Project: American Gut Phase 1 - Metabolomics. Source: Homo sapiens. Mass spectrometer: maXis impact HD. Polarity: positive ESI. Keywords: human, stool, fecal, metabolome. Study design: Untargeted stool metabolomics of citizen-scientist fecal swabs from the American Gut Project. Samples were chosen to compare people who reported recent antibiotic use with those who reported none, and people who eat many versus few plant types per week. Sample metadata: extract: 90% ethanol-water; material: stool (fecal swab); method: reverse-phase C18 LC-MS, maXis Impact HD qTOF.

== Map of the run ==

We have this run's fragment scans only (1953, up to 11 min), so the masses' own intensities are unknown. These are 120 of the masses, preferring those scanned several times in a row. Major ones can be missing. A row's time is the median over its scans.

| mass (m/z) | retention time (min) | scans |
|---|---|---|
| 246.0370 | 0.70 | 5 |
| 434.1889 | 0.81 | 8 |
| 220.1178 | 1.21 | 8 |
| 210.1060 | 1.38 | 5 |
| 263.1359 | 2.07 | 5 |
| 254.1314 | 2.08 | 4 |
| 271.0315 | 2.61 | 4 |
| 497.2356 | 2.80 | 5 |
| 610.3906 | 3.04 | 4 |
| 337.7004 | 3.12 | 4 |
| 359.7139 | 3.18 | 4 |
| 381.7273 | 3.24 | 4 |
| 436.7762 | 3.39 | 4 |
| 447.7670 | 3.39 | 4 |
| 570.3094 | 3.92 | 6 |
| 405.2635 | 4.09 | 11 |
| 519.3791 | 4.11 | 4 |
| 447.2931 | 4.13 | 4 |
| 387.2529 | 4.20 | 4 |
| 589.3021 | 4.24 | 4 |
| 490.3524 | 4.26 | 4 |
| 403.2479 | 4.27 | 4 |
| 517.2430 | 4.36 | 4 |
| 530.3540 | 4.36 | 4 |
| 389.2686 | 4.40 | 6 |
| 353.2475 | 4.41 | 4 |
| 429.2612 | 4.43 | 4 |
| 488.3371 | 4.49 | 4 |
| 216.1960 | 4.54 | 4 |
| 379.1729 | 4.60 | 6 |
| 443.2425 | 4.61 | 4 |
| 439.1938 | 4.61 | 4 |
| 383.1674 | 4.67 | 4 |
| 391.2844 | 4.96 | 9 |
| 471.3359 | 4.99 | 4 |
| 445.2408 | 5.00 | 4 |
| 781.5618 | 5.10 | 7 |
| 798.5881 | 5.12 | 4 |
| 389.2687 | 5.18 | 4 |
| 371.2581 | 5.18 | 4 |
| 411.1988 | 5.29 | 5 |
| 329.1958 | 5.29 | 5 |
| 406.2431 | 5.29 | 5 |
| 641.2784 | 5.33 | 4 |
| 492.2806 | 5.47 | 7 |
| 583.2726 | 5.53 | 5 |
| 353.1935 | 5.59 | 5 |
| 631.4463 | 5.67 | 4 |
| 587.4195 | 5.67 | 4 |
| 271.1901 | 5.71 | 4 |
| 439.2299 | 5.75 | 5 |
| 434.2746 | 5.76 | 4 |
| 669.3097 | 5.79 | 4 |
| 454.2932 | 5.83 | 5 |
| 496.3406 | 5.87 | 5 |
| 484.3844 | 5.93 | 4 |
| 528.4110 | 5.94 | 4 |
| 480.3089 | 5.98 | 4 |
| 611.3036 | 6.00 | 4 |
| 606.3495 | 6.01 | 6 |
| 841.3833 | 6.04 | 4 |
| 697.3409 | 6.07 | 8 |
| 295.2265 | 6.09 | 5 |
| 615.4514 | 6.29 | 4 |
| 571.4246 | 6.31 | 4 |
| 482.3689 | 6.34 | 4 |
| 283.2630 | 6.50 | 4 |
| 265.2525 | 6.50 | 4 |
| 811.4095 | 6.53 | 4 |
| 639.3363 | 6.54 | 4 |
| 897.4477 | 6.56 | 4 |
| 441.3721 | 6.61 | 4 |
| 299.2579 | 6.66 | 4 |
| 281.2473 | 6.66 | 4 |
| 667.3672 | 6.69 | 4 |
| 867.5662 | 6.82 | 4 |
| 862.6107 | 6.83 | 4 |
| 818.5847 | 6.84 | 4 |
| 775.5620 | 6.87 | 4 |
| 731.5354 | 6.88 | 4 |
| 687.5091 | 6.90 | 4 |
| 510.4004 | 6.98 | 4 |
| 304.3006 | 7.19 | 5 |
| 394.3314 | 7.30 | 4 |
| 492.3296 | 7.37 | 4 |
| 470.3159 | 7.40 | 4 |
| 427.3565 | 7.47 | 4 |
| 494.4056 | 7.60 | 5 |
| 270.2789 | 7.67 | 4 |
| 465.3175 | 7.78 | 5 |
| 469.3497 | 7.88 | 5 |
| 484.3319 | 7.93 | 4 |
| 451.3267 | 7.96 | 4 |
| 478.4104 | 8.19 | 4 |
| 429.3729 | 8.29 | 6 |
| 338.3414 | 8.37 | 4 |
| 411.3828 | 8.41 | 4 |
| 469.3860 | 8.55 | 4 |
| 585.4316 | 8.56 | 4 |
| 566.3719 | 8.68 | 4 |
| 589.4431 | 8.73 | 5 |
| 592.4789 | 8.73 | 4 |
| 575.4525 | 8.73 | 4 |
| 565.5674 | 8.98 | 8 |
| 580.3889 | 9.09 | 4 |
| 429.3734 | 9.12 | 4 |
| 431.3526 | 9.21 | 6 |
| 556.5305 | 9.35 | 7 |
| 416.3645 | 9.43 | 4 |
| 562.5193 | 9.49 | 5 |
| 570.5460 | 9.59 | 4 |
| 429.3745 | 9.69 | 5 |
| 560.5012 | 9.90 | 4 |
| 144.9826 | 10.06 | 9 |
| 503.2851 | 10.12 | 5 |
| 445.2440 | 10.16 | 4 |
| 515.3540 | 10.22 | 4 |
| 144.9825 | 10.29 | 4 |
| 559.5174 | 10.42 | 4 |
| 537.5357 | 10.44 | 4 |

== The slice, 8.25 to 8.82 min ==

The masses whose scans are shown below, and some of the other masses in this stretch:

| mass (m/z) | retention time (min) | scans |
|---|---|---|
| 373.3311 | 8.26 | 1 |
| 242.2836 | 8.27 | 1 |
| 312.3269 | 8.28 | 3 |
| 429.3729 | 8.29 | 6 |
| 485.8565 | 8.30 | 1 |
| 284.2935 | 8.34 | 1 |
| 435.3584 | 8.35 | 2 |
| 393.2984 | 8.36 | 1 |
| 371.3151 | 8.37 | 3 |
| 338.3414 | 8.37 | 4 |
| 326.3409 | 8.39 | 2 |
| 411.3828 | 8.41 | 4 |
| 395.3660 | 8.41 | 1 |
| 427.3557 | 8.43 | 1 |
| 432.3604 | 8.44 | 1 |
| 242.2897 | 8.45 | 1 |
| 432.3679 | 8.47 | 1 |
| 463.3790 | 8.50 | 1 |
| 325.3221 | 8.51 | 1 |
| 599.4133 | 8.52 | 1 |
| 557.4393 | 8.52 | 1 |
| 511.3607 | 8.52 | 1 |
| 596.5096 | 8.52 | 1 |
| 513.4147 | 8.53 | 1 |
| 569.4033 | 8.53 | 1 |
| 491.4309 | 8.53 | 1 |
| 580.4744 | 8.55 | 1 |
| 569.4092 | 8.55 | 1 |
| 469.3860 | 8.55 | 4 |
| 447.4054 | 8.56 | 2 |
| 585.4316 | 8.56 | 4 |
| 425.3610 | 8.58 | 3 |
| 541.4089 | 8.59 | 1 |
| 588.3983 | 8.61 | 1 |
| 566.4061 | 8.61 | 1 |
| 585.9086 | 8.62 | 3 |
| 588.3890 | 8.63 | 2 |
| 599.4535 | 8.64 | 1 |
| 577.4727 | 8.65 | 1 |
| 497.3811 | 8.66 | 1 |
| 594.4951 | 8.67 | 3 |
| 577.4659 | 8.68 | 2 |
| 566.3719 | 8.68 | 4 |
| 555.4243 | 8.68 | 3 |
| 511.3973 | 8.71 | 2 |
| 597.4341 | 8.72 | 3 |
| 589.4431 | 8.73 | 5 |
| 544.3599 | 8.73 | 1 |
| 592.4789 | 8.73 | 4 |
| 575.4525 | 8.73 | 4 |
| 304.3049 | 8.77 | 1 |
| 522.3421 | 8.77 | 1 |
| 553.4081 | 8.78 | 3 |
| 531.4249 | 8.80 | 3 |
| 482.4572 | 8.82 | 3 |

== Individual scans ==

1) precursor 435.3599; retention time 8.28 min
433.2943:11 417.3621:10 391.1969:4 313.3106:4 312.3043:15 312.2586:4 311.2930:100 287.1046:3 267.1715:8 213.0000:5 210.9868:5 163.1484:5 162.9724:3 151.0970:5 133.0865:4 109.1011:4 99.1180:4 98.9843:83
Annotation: Composition C24H52O4P+; not identified further.

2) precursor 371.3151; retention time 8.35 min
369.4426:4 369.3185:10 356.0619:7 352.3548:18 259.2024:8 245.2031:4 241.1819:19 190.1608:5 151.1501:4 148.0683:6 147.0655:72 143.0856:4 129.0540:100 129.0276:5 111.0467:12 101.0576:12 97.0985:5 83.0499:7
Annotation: Composition C22H43O4+; not identified further. This scan alone may not settle the call. (p = 0.96).
Peak assignments: 147.0655 = C6H11O4+ | 143.0856 = C11H11+ | 129.0540 = C6H9O3+ | 83.0499 = C5H7O+

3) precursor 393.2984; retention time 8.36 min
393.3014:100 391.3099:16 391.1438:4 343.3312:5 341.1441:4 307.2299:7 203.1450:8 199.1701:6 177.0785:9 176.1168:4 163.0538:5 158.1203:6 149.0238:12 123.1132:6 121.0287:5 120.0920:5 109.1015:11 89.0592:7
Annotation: Tentative composition C24H41O4+. This scan alone may not settle the call.

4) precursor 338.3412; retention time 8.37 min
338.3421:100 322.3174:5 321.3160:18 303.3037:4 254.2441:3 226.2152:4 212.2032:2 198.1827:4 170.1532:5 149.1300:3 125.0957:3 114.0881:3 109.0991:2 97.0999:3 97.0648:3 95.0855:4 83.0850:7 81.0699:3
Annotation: C22H44NO+; most likely C22H43NO as [M+H]+. No structure assigned.

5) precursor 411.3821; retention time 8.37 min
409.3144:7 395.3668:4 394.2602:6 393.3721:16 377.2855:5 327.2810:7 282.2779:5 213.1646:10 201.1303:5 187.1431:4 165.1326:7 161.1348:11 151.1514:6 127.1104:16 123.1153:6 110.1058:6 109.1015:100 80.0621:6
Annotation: Composition C26H51O3+; not identified further. This scan alone may not settle the call. (p = 0.91).
Candidates for C26H50O3 [M+H]+, with the chance of each: 4-(oxolan-2-yl)butan-2-yl octadecanoate, CCCCCCCCCCCCCCCCCC(=O)OC(C)CCC1CCCO1, p=0.22 | 6-(oxiran-2-yl)hexyl octadecanoate, CCCCCCCCCCCCCCCCCC(=O)OCCCCCCC1CO1, p=0.05 | octyl (Z,12R)-12-hydroxyoctadec-9-enoate, CCCCCCCCOC(=O)CCCCCCCC=CCC(O)CCCCCC, p=0.03 | something else, p=0.70
Peak assignments: 393.3721 = C26H49O2+ (H2O lost) | 109.1015 = C8H13+

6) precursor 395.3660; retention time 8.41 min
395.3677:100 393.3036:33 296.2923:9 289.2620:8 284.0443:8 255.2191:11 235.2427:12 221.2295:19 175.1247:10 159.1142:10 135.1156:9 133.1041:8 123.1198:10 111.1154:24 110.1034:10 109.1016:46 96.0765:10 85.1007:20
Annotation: Tentative composition C29H47+. This scan alone may not settle the call.

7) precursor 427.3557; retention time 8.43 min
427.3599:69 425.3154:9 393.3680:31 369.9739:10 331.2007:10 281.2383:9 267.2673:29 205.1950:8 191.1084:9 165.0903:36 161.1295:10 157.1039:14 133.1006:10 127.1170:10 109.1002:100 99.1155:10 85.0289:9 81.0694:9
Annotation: Mass differences fit H2S to 393.3680. By mass alone: 81.0694 C6H9+.

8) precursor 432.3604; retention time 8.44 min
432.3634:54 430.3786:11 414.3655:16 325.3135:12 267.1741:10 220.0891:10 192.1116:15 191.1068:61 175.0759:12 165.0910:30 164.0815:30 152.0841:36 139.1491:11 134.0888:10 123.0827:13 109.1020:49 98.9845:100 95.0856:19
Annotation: By mass alone: 165.0910 C10H13O2+, 95.0856 C7H11+.

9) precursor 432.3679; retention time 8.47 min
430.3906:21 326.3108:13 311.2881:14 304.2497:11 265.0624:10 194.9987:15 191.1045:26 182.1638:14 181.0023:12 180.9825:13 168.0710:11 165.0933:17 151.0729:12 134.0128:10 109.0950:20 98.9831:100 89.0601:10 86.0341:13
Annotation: By mass alone: 89.0601 C4H9O2+.

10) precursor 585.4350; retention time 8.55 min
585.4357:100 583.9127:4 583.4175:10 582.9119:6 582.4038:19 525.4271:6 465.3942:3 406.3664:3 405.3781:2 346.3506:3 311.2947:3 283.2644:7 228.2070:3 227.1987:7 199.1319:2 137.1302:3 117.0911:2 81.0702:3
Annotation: Tentative composition C31H62NaO8+. This scan alone may not settle the call.

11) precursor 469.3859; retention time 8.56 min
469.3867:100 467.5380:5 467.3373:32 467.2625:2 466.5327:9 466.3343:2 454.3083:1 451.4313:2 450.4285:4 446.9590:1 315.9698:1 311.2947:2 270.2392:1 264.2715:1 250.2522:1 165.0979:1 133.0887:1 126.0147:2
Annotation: Tentative composition C26H54NaO5+. Another ion of the same compound would help confirm this.

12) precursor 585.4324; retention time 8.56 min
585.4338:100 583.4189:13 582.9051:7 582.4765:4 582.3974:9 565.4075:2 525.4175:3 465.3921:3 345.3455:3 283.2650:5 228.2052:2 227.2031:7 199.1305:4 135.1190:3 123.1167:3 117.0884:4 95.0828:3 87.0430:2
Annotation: Tentative composition C31H62NaO8+. This scan alone may not settle the call.

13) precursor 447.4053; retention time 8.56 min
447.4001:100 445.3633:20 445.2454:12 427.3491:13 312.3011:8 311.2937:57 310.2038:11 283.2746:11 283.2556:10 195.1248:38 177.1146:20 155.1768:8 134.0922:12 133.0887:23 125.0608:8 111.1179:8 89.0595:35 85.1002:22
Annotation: By mass alone: 89.0595 C4H9O2+. Possible markers: 89.0595 (polyethylene glycol unit).

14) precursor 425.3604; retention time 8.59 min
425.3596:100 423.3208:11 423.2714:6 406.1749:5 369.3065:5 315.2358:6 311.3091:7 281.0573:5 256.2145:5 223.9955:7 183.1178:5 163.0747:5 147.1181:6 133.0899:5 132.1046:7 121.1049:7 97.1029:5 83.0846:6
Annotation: Tentative composition C26H49O4+. This scan alone may not settle the call.

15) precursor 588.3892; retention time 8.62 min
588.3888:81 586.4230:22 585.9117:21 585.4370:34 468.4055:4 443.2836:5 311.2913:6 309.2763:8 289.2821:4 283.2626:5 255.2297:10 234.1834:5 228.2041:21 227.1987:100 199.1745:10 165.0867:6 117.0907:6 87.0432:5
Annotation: Tentative composition C34H54NO7+. This scan alone may not settle the call.

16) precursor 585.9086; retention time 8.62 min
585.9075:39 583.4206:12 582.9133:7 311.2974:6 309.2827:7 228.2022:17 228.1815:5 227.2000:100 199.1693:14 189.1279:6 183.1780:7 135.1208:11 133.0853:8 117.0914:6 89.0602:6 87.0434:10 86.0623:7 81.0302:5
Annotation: By mass alone: 117.0914 C6H13O2+, 87.0434 C4H7O2+.

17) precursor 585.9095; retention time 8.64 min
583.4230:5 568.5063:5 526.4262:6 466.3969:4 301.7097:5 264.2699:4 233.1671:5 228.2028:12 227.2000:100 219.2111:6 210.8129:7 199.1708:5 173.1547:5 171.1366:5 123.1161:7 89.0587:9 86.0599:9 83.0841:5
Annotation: By mass alone: 123.1161 C9H15+, 86.0599 C4H8NO+.

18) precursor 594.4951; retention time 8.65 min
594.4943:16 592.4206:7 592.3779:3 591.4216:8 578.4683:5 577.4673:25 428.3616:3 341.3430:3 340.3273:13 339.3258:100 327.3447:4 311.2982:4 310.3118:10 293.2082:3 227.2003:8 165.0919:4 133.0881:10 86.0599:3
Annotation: C32H68NO8+; most likely C32H64O8 as [M+NH4]+. No structure assigned. Some main peaks are unassigned, so the spectrum may be mixed.

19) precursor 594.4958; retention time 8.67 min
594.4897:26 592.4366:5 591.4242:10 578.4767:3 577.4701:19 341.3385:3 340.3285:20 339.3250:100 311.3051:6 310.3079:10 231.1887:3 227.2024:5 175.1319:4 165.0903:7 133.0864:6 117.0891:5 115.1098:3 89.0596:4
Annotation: C32H68NO8+; most likely C32H64O8 as [M+NH4]+. No structure assigned. Some main peaks are unassigned, so the spectrum may be mixed.

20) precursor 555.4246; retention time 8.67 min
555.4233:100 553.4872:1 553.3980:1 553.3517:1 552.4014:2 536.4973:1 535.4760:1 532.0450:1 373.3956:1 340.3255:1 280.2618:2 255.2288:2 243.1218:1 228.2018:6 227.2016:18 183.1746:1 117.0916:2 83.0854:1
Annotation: Tentative composition C30H60NaO7+. This scan alone may not settle the call.

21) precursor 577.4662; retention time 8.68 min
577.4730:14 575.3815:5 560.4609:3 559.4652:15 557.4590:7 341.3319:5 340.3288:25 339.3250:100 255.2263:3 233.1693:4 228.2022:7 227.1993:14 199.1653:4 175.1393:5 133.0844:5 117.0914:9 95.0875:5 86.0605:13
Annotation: Tentative composition C32H65O8+. This scan alone may not settle the call. (p = 0.79).
Peak assignments: 577.4730 = precursor | 339.3250 = C22H43O2+ | 227.1993 = C14H27O2+ | 117.0914 = C6H13O2+

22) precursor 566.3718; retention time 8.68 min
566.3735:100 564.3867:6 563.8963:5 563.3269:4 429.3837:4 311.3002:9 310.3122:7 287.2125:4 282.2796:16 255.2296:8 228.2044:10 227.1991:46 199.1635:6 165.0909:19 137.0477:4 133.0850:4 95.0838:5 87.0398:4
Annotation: By mass alone: 165.0909 C10H13O2+.

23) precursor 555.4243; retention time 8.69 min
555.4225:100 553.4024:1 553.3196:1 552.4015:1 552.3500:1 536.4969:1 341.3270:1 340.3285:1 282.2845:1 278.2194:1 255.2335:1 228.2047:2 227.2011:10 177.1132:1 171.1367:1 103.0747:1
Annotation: [M+Na]+ of C30H60O7; a weak lead is CCCCCCCCCCCC(=O)OCCOCCOCCOCCOCCOCCCCCCCC or something close to it. This scan alone may not settle the call. (p = 0.61).
Peak assignments: 555.4225 = precursor | 227.2011 = C14H27O2+ | 103.0747 = C5H11O2+

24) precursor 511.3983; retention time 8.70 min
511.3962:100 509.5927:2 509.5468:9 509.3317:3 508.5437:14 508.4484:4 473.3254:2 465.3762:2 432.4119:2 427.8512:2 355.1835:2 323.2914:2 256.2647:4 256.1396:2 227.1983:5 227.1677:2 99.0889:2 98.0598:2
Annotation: Tentative composition C28H56NaO6+. This scan alone may not settle the call.

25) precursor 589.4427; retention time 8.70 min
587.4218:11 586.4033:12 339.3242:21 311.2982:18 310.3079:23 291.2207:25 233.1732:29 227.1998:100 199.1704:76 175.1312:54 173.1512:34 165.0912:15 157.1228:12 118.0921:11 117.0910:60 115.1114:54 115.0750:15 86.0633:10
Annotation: By mass alone: 165.0912 C10H13O2+, 117.0910 C6H13O2+, 115.1114 C7H15O+, 115.0750 C6H11O2+.

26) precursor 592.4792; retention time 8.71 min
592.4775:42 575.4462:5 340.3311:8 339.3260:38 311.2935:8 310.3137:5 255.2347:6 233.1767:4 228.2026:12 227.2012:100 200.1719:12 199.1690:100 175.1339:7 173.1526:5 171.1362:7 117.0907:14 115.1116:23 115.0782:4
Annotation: Tentative composition C32H66NO8+. Another ion of the same compound would help confirm this. (p = 0.52).
Peak assignments: 592.4775 = precursor | 339.3260 = C22H43O2+ | 311.2935 = C20H39O2+ | 227.2012 = C14H27O2+ | 199.1690 = C12H23O2+ | 173.1526 = C10H21O2+ | 117.0907 = C6H13O2+ | 115.1116 = C7H15O+

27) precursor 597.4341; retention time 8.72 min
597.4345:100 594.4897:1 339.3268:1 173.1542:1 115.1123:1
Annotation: Tentative composition C32H62NaO8+. Another ion of the same compound would help confirm this.

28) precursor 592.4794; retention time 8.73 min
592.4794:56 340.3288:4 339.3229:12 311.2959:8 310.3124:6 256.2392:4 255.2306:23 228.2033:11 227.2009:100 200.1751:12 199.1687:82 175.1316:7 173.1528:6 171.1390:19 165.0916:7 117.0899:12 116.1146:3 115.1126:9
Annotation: Tentative composition C32H66NO8+. Another ion of the same compound would help confirm this. (p = 0.63).
Peak assignments: 592.4794 = precursor | 255.2306 = C16H31O2+ | 227.2009 = C14H27O2+ | 199.1687 = C12H23O2+ | 173.1528 = C10H21O2+ | 165.0916 = C10H13O2+ | 117.0899 = C6H13O2+

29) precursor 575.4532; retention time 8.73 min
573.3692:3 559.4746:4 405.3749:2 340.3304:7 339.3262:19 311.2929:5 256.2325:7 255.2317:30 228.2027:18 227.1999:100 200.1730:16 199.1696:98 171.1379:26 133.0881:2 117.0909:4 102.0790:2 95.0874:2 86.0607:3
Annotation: [M+H]+ of C32H62O8; a weak lead is CCCCCCCCCCCC(=O)OCCOCCOCCOCCOCCOC(=O)CCCCCCCCC or something close to it. (p = 0.70).
Peak assignments: 339.3262 = C22H43O2+ | 311.2929 = C20H39O2+ | 255.2317 = C16H31O2+ | 227.1999 = C14H27O2+ | 199.1696 = C12H23O2+ | 171.1379 = C10H19O2+

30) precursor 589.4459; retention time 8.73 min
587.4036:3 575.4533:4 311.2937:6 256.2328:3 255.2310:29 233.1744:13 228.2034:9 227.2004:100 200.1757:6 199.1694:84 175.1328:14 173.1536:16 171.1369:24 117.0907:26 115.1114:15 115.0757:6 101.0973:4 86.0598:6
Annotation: Tentative composition C36H61O6+. This scan alone may not settle the call. (p = 0.85).
Peak assignments: 311.2937 = C20H39O2+ | 255.2310 = C16H31O2+ | 233.1744 = C12H25O4+ | 227.2004 = C14H27O2+ | 199.1694 = C12H23O2+ | 175.1328 = C9H19O3+ | 173.1536 = C10H21O2+ | 171.1369 = C10H19O2+ | 117.0907 = C6H13O2+ | 115.1114 = C7H15O+ | 115.0757 = C6H11O2+

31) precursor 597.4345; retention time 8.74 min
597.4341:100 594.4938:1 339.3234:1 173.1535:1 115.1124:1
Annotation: Comes out with scan 29, and the two masses fit one molecule, C32H62O8, as [M+H]+ there and [M+Na]+ here. So this ion is probably C32H62NaO8+.

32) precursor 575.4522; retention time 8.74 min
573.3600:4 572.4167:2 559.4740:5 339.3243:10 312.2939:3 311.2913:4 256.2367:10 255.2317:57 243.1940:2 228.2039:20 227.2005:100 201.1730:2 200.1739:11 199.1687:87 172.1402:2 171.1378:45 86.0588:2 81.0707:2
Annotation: [M+H]+ of C32H62O8; a weak lead is CCCCCCCCCCCC(=O)OCCOCCOCCOCCOCCOC(=O)CCCCCCCCC or something close to it. (p = 0.70). Likely class: Glycerolipids.
Peak assignments: 339.3243 = C22H43O2+ | 255.2317 = C16H31O2+ | 227.2005 = C14H27O2+ | 199.1687 = C12H23O2+ | 171.1378 = C10H19O2+

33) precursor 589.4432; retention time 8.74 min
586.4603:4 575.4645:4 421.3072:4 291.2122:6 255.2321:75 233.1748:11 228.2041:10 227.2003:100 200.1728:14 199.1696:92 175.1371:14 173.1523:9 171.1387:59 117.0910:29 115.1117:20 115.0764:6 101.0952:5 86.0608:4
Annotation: Tentative composition C36H61O6+. This scan alone may not settle the call. (p = 0.65).
Peak assignments: 255.2321 = C16H31O2+ | 233.1748 = C12H25O4+ | 227.2003 = C14H27O2+ | 199.1696 = C12H23O2+ | 171.1387 = C10H19O2+ | 117.0910 = C6H13O2+ | 115.1117 = C7H15O+ | 101.0952 = C6H13O+

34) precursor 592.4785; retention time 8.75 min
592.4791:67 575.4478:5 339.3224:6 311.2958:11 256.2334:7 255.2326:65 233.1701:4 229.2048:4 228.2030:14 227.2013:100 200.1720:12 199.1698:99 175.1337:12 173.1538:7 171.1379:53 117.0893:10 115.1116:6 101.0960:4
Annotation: Comes out with scan 29, and the two masses fit one molecule, C32H62O8, as [M+H]+ there and [M+NH4]+ here. So this ion is probably C32H66NO8+.

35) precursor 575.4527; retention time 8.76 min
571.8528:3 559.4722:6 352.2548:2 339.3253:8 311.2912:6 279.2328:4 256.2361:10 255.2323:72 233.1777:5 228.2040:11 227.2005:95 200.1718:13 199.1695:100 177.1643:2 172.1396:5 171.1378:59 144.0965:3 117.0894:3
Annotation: Tentative composition C32H63O8+. (p = 0.64).
Candidates for C32H62O8 [M+H]+, with the chance of each: CCCCCCCCCCCCCC(=O)OCCOCCOCCOCCOCCOC(=O)CCCCCCC (in silico), p=0.16 | something else, p=0.84
Peak assignments: 339.3253 = C22H43O2+ | 255.2323 = C16H31O2+ | 227.2005 = C14H27O2+ | 199.1695 = C12H23O2+ | 171.1378 = C10H19O2+

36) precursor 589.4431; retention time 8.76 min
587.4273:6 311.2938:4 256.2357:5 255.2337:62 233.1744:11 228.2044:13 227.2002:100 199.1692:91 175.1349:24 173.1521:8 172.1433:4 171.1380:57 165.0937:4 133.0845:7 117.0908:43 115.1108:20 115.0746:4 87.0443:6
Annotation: By mass alone: 171.1380 C10H19O2+, 117.0908 C6H13O2+, 87.0443 C4H7O2+.

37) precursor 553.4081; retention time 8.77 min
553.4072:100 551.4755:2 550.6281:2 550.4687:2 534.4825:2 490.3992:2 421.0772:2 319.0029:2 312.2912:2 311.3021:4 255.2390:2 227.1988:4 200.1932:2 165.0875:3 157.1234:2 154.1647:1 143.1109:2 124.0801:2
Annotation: Tentative composition C30H58NaO7+. This scan alone may not settle the call.

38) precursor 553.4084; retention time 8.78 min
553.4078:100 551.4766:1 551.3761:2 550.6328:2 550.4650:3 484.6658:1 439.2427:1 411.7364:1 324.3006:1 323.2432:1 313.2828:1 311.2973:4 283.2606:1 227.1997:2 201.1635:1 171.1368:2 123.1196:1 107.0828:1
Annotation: Tentative composition C30H58NaO7+. This scan alone may not settle the call.

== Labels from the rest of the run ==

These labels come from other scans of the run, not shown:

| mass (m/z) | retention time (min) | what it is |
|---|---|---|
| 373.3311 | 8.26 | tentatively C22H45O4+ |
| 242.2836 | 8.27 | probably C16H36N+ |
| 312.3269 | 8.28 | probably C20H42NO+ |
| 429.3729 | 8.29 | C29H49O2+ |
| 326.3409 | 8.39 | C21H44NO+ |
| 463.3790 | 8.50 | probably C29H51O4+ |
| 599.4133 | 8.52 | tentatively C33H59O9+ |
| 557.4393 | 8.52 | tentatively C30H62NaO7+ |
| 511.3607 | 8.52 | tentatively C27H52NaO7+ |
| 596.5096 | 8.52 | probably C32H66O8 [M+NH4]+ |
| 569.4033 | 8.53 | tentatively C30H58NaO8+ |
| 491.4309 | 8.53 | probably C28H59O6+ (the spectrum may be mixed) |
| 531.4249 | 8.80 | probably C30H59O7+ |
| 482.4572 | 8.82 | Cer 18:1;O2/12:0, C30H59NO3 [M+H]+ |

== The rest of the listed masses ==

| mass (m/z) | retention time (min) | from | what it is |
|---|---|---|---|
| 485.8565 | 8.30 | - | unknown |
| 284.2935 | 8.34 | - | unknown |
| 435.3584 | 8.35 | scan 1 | probably C24H52O4P+ |
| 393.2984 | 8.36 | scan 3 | tentatively C24H41O4+ |
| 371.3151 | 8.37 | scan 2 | probably C22H43O4+ |
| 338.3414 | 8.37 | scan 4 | probably C22H43NO [M+H]+ |
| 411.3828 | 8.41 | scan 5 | probably C26H51O3+ |
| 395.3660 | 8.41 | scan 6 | tentatively C29H47+ |
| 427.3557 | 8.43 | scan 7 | unknown |
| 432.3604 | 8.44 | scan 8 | unknown |
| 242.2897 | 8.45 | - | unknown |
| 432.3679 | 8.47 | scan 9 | unknown |
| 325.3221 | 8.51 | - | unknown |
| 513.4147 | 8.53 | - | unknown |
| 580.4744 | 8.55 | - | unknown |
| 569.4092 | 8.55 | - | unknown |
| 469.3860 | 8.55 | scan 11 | tentatively C26H54NaO5+ |
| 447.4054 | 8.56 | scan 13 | unknown |
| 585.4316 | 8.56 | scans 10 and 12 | tentatively C31H62NaO8+ |
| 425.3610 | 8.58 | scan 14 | tentatively C26H49O4+ |
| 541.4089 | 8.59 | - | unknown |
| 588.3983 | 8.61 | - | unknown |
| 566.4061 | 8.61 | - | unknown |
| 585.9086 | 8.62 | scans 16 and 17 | unknown |
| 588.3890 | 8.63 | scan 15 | tentatively C34H54NO7+ |
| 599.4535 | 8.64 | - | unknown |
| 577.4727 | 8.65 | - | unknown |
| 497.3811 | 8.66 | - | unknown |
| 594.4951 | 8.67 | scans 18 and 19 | probably C32H64O8 [M+NH4]+ (the spectrum may be mixed) |
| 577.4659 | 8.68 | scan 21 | tentatively C32H65O8+ |
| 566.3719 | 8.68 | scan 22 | unknown |
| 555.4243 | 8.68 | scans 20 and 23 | tentatively CCCCCCCCCCCC(=O)OCCOCCOCCOCCOCCOCCCCCCCC or an isomer, C30H60O7 [M+Na]+, usually a lab contaminant |
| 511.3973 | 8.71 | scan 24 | tentatively C28H56NaO6+ |
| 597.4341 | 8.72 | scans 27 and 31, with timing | probably [M+Na]+ of the molecule that gives 575.4525 (C32H62O8), usually a lab contaminant |
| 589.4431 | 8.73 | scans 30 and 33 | tentatively C36H61O6+ |
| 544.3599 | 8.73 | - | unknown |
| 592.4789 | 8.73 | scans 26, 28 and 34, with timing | probably [M+NH4]+ of the molecule that gives 575.4525 (C32H62O8), usually a lab contaminant |
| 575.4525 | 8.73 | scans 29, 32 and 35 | tentatively CCCCCCCCCCCC(=O)OCCOCCOCCOCCOCCOC(=O)CCCCCCCCC or an isomer, C32H62O8 [M+H]+, usually a lab contaminant |
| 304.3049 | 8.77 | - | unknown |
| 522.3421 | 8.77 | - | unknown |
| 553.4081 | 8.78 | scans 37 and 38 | tentatively C30H58NaO7+ |

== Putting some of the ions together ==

- At 8.73 min, 3 masses probably come from one molecule, tentatively CCCCCCCCCCCC(=O)OCCOCCOCCOCCOCCOC(=O)CCCCCCCCC or an isomer (C32H62O8), usually a lab contaminant: 575.4525 [M+H]+, 597.4341 [M+Na]+ and 592.4789 [M+NH4]+.